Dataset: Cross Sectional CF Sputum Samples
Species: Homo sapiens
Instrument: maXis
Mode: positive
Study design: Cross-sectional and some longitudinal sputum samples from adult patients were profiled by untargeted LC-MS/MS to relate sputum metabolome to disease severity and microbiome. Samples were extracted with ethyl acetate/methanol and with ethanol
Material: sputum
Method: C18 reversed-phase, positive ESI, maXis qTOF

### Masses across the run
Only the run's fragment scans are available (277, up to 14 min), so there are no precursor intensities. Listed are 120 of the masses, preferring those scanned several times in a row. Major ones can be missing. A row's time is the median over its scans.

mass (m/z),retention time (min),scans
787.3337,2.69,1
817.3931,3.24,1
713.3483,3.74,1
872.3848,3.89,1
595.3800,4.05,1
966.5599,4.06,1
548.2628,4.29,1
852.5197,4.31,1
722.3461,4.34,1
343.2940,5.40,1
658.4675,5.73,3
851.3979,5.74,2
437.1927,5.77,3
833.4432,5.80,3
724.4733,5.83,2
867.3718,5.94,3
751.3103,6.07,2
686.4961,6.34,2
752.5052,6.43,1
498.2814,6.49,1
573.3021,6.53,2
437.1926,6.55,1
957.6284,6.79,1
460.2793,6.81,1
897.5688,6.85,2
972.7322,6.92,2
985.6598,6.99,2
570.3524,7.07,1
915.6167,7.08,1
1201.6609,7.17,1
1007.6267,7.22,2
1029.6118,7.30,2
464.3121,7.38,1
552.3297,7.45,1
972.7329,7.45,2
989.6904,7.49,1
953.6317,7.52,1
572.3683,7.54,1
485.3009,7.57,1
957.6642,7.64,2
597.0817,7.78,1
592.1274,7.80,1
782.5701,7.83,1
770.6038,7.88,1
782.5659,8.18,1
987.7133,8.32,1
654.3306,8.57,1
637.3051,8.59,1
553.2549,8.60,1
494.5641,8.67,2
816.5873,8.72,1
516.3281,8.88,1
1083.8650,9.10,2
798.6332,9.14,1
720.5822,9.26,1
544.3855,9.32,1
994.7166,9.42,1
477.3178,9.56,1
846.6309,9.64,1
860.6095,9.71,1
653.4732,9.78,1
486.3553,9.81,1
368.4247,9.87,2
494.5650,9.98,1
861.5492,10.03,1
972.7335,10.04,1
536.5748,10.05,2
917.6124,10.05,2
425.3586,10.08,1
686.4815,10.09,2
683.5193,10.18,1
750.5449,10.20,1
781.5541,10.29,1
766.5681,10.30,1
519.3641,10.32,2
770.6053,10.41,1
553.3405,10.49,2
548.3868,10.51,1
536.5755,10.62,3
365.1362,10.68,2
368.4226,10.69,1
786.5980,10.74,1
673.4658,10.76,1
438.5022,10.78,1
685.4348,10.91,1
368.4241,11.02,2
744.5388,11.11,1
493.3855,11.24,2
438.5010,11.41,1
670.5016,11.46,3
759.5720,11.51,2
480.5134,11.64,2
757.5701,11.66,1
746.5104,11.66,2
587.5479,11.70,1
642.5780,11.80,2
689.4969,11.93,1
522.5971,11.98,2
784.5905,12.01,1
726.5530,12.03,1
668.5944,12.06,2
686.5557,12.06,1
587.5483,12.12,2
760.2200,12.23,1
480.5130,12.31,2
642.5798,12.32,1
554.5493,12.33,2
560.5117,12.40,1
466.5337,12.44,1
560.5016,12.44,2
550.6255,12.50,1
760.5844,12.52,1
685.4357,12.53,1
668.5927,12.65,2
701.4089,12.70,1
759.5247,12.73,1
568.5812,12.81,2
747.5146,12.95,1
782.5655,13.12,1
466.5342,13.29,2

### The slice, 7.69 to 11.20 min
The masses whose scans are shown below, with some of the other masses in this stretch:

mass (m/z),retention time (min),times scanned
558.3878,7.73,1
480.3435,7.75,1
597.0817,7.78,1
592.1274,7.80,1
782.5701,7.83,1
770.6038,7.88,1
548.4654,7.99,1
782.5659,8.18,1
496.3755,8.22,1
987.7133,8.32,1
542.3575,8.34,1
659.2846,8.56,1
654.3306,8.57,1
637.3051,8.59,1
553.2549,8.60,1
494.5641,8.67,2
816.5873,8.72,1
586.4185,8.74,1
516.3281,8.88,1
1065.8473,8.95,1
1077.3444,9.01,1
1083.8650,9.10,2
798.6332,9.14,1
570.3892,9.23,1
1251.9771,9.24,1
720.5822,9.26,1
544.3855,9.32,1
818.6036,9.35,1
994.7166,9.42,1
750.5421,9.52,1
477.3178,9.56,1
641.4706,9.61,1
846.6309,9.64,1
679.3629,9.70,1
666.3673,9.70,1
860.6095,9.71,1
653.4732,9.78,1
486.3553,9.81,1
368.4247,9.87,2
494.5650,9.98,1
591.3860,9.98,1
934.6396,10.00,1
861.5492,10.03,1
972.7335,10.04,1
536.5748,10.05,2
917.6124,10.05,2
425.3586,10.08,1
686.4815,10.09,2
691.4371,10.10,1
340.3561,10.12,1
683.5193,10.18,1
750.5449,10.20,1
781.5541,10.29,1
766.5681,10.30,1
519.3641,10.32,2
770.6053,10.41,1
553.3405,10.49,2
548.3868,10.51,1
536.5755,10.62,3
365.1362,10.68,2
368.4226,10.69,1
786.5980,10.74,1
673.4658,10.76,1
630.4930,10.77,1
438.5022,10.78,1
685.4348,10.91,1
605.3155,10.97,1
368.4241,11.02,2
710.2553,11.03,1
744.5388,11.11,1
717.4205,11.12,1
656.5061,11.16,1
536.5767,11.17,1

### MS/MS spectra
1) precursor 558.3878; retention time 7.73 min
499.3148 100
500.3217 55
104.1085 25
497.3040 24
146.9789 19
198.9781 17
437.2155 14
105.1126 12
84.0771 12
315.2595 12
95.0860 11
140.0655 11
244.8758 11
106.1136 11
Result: Ion formula probably C28H58NNaO6P+.
Peak assignments:
95.0860 C7H11+
499.3148 C25H49NaO6P+
Candidates for C28H58NO6P [M+Na]+, with the chance of each:
CCCCCCCCCCCCCCCCCCOCC(CP(=O)([O-])OCC[N+](C)(C)C)OC(C)=O (0.38)
CCCCCCCCCCCCCCCCCCOCC(COP(=O)([O-])CC[N+](C)(C)C)OC(C)=O (0.04)
not listed (0.58)

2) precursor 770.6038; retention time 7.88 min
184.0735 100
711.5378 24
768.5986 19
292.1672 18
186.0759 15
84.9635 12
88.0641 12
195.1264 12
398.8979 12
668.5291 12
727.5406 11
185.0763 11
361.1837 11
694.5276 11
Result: Ion formula probably C44H85NO7P+.
Peak assignments:
184.0735 C5H15NO4P+
195.1264 C11H17NO2+•
292.1672 C13H27NO4P+
668.5291 C43H73O3P+•
694.5276 C41H75O6P+•

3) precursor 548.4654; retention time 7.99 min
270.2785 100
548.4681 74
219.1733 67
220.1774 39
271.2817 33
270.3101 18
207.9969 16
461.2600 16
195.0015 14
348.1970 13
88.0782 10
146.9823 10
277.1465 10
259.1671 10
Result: No confident formula. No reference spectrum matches.

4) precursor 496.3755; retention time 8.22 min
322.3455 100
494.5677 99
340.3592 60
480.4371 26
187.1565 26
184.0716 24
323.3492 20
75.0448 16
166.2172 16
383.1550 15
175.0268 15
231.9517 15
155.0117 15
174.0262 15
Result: Ion formula probably C25H55NO6P+.

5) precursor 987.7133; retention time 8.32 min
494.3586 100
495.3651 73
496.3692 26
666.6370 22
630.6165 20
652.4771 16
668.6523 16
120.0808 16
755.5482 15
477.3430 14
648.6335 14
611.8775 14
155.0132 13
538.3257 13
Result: Ion formula probably C50H105N2O12P2+. Another ion of the same compound would help confirm this.
Peak assignments:
120.0808 C8H10N+
494.3586 C25H53NO6P+
630.6165 C42H80NO2+
666.6370 C42H84NO4+
668.6523 C42H86NO4+

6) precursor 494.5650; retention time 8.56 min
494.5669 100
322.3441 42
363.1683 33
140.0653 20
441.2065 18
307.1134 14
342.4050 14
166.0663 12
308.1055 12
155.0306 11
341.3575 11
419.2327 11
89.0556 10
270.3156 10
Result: Ion formula probably C34H72N+. Some main peaks are unassigned, so the spectrum may be mixed.

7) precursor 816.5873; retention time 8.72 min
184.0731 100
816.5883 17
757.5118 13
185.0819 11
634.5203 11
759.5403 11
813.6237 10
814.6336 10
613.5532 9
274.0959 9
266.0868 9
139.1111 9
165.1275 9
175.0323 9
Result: Ion formula probably C46H84NNaO7P+. Likely class: Glycerophospholipids. Another ion of the same compound would help confirm this.
Peak assignments:
139.1111 C9H15O+
165.1275 C11H17O+
185.0819 C9H13O4+
757.5118 C43H75NaO7P+
816.5883 C46H84NNaO7P+ (precursor)

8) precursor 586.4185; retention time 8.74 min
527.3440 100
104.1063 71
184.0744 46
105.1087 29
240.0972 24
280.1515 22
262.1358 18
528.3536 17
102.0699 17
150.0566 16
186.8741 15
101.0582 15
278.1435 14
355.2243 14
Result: Probably LPC O-22:1, C30H62NO6P, as [M+Na]+.

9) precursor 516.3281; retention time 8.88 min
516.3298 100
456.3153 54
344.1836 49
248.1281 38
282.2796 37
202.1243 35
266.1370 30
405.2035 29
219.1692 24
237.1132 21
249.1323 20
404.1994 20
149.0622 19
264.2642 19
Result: No confident formula. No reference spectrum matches.

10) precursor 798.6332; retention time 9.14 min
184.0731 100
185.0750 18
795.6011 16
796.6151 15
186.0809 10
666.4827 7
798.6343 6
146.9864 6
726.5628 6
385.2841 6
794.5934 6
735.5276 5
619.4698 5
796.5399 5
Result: C46H89NO7P+; most likely C46H88NO7P as [M+H]+. No structure assigned. Likely class: Glycerophospholipids.
Peak assignments:
184.0731 C5H15NO4P+
385.2841 C22H42O3P+
619.4698 C34H68O7P+
798.6343 C46H89NO7P+ (precursor)

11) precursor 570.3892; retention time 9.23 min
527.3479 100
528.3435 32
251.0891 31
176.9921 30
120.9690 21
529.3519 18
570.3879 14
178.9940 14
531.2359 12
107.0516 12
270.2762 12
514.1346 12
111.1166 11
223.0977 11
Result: A weak lead: LPE O-24:2, C29H58NO6P, [M+Na]+. Another ion of the same compound would help confirm this.
Peak assignments:
111.1166 C8H15+
120.9690 C2H2O4P+
176.9921 C3H7NaO5P+
527.3479 C27H53NaO6P+
528.3435 C26H52NNaO6P+
570.3879 C29H58NNaO6P+ (precursor)

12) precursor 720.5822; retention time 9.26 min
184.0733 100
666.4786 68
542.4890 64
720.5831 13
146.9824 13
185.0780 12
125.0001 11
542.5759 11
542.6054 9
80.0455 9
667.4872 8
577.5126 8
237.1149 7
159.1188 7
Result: No confident formula. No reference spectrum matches.

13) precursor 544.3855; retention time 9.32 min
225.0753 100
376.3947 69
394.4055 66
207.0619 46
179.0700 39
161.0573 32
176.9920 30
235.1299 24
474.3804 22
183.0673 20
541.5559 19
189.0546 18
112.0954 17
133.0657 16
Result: No confident formula. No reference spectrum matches.

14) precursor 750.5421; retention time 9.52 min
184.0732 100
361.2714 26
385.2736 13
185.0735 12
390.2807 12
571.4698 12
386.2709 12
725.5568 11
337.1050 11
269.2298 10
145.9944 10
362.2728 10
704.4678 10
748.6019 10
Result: Ion formula probably C43H77NO7P+.
Peak assignments:
184.0732 C5H15NO4P+
361.2714 C23H37O3+
386.2709 C24H36NO3+
390.2807 C27H36NO+
571.4698 C37H63O4+

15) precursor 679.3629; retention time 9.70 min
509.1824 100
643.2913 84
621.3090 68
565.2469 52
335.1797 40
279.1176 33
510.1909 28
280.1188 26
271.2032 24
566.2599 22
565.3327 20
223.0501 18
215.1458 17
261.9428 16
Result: Ion formula probably C35H57N2O7P2+. Another ion of the same compound would help confirm this.
Peak assignments:
261.9428 C7H4O7P2+•
271.2032 C14H27N2O3+
509.1824 C25H35O7P2+
510.1909 C25H36O7P2+•
565.2469 C29H43O7P2+
566.2599 C32H42NO4P2+
621.3090 C33H51O7P2+

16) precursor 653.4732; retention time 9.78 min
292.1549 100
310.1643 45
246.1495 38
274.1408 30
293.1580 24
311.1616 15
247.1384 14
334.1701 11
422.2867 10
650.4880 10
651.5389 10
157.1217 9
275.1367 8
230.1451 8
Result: Ion formula probably C36H65N2O8+. A better scan would help confirm this.
Peak assignments:
157.1217 C9H17O2+
246.1495 C15H20NO2+
292.1549 C16H22NO4+
310.1643 C16H24NO5+
311.1616 C15H23N2O5+
334.1701 C26H22+•

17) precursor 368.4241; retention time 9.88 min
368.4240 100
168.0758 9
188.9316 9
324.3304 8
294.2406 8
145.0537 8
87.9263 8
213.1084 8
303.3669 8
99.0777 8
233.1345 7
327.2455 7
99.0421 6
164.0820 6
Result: Ion formula probably C25H54N+. A better scan would help confirm this.

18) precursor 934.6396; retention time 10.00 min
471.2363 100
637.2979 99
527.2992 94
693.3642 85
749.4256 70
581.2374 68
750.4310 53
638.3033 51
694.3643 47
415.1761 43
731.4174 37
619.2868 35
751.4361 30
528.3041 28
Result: [M+NH4]+ of C56H84O10; best candidate, uncertain: CC(C)(C)c1cc(CCC(=O)OCC(CO)(COC(=O)CCc2cc(C(C)(C)C)c(O)c(C(C)(C)C)c2)COC(=O)CCc2cc(C(C)(C)C)c(O)c(C(C)(C)C)c2)cc(C(C)(C)C)c1O.
Peak assignments:
415.1761 C23H27O7+
471.2363 C27H35O7+
527.2992 C31H43O7+
581.2374 C32H37O10+
637.2979 C36H45O10+
693.3642 C40H53O10+
749.4256 C44H61O10+
750.4310 C44H62O10+•
751.4361 C44H63O10+

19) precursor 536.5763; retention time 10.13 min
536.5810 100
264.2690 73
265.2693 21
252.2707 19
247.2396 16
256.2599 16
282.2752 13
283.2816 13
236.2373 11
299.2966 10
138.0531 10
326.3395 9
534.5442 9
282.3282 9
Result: Candidate ion formulas, none certain: C36H74NO+ 0.24. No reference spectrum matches.

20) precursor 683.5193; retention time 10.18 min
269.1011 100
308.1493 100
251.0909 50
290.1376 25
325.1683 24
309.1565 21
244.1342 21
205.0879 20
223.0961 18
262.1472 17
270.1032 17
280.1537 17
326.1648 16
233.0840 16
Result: No confident formula. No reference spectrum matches.

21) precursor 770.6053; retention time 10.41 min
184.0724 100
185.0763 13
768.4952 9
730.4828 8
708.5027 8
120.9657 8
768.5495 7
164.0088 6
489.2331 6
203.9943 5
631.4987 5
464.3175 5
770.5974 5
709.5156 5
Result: ether phosphatidylcholine; PC O-36:3; C44H84NO7P; [M+H]+. Only the total of carbons and double bonds is known.
Peak assignments:
184.0724 C5H15NO4P+
770.5974 C44H85NO7P+ (precursor)

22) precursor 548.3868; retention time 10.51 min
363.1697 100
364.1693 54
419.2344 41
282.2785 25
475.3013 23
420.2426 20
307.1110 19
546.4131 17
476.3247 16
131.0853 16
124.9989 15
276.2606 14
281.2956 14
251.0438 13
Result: Fragments with one fitting formula: 131.0853 C10H11+. No confident formula. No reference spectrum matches.

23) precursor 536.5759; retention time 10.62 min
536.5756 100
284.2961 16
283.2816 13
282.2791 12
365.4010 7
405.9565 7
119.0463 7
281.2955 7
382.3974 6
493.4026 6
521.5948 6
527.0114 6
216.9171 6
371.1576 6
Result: Ion formula probably C36H74NO+.

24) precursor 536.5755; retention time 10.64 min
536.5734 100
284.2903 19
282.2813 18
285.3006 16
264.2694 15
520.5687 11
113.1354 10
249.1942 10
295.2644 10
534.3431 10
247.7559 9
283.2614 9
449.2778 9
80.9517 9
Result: Ion formula probably C36H74NO+.

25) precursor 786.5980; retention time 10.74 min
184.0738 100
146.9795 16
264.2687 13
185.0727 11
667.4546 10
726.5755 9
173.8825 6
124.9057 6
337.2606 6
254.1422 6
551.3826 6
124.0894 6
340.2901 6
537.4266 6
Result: Ion formula probably C44H85NO8P+. Likely class: Glycerophospholipids.
Peak assignments:
184.0738 C5H15NO4P+
264.2687 C18H34N+
537.4266 C29H62O6P+
726.5755 C42H81NO6P+

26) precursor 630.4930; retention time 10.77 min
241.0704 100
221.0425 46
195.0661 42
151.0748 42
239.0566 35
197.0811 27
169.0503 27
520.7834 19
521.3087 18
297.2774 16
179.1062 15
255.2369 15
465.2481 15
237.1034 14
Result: Ion formula probably C35H68NO8+.

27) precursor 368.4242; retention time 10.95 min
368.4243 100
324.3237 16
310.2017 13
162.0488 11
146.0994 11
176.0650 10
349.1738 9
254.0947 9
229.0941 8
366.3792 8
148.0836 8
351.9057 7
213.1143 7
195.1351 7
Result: Ion formula probably C25H54N+. A better scan would help confirm this.

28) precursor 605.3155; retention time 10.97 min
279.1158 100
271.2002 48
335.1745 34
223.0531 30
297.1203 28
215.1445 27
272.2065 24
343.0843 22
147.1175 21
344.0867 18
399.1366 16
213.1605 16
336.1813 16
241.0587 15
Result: [M+H]+ of C33H50O6P2; best candidate, uncertain: Bis (2,4-di-tert-butylphenyl) pentaerythritol diphosphite, CC(C)(C)c1ccc(OP2OCC3(CO2)COP(Oc2ccc(C(C)(C)C)cc2C(C)(C)C)OC3)c(C(C)(C)C)c1.

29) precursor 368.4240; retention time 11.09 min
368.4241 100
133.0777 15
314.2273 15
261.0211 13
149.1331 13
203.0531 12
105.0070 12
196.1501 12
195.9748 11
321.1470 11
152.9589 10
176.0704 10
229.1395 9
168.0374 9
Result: Ion formula probably C25H54N+. A better scan would help confirm this.

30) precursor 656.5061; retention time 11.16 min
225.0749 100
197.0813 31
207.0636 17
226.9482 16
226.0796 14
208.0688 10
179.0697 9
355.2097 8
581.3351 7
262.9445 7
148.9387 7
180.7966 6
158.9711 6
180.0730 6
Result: Ion formula probably C37H70NO8+. The call may need more than this one scan.
Peak assignments:
179.0697 C10H11O3+
197.0813 C10H13O4+
225.0749 C11H13O5+
355.2097 C19H31O6+

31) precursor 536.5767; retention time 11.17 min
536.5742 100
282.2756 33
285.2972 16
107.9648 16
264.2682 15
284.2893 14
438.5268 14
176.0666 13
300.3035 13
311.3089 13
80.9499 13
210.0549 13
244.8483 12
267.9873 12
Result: Ion formula probably C36H74NO+. A better scan would help confirm this. Some main peaks are unassigned, so the spectrum may be mixed.

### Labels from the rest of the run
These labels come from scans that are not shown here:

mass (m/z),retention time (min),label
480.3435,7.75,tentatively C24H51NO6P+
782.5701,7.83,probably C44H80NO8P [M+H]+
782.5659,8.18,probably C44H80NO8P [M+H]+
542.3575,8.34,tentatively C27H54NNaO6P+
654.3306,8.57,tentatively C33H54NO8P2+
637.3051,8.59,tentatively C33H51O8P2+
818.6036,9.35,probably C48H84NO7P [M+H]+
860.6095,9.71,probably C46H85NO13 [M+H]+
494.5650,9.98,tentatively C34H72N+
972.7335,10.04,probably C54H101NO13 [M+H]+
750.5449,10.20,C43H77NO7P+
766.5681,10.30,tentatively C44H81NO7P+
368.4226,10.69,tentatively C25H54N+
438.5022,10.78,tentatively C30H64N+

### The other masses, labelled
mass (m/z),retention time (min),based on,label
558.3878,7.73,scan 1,tentatively C28H58NNaO6P+
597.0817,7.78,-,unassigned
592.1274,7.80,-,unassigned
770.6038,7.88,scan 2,tentatively C44H85NO7P+
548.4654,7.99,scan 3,unassigned
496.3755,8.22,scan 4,tentatively C25H55NO6P+
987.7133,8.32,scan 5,tentatively C50H105N2O12P2+
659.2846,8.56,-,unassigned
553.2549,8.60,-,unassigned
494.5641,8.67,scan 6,tentatively C34H72N+ (the spectrum may be mixed)
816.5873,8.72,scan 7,tentatively C46H84NNaO7P+
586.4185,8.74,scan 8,"likely LPC O-22:1, C30H62NO6P [M+Na]+"
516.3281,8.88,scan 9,unassigned
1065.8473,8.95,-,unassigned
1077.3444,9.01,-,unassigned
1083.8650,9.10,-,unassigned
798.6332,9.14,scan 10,probably C46H88NO7P [M+H]+
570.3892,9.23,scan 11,"tentatively LPE O-24:2, C29H58NO6P [M+Na]+"
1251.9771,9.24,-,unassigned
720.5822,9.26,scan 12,unassigned
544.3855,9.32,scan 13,unassigned
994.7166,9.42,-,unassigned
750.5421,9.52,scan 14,tentatively C43H77NO7P+
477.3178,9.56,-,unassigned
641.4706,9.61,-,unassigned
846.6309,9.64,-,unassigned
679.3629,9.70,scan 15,tentatively C35H57N2O7P2+
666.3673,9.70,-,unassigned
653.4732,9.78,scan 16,tentatively C36H65N2O8+
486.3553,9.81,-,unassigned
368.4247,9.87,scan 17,tentatively C25H54N+
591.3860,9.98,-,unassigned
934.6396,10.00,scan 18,"tentatively CC(C)(C)c1cc(CCC(=O)OCC(CO)(COC(=O)CCc2cc(C(C)(C)C)c(O)c(C(C)(C)C)c2)COC(=O)CCc2cc(C(C)(C)C)c(O)c(C(C)(C)C)c2)cc(C(C)(C)C)c1O, C56H84O10 [M+NH4]+, usually a lab contaminant"
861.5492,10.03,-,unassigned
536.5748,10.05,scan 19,unassigned
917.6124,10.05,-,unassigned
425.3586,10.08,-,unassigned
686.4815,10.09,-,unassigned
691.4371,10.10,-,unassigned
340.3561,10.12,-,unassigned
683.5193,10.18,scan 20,unassigned
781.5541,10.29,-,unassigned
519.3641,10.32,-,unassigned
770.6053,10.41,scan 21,"PC O-36:3, C44H84NO7P [M+H]+"
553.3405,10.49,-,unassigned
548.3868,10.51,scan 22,unassigned
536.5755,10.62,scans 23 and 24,tentatively C36H74NO+
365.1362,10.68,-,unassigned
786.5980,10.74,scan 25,tentatively C44H85NO8P+
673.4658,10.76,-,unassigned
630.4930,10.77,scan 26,tentatively C35H68NO8+
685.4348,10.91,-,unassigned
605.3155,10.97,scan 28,"tentatively Bis (2,4-di-tert-butylphenyl) pentaerythritol diphosphite, C33H50O6P2 [M+H]+, usually a lab contaminant"
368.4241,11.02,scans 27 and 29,tentatively C25H54N+
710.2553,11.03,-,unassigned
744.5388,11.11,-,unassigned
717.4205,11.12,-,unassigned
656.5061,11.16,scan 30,tentatively C37H70NO8+
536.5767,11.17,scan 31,tentatively C36H74NO+ (the spectrum may be mixed)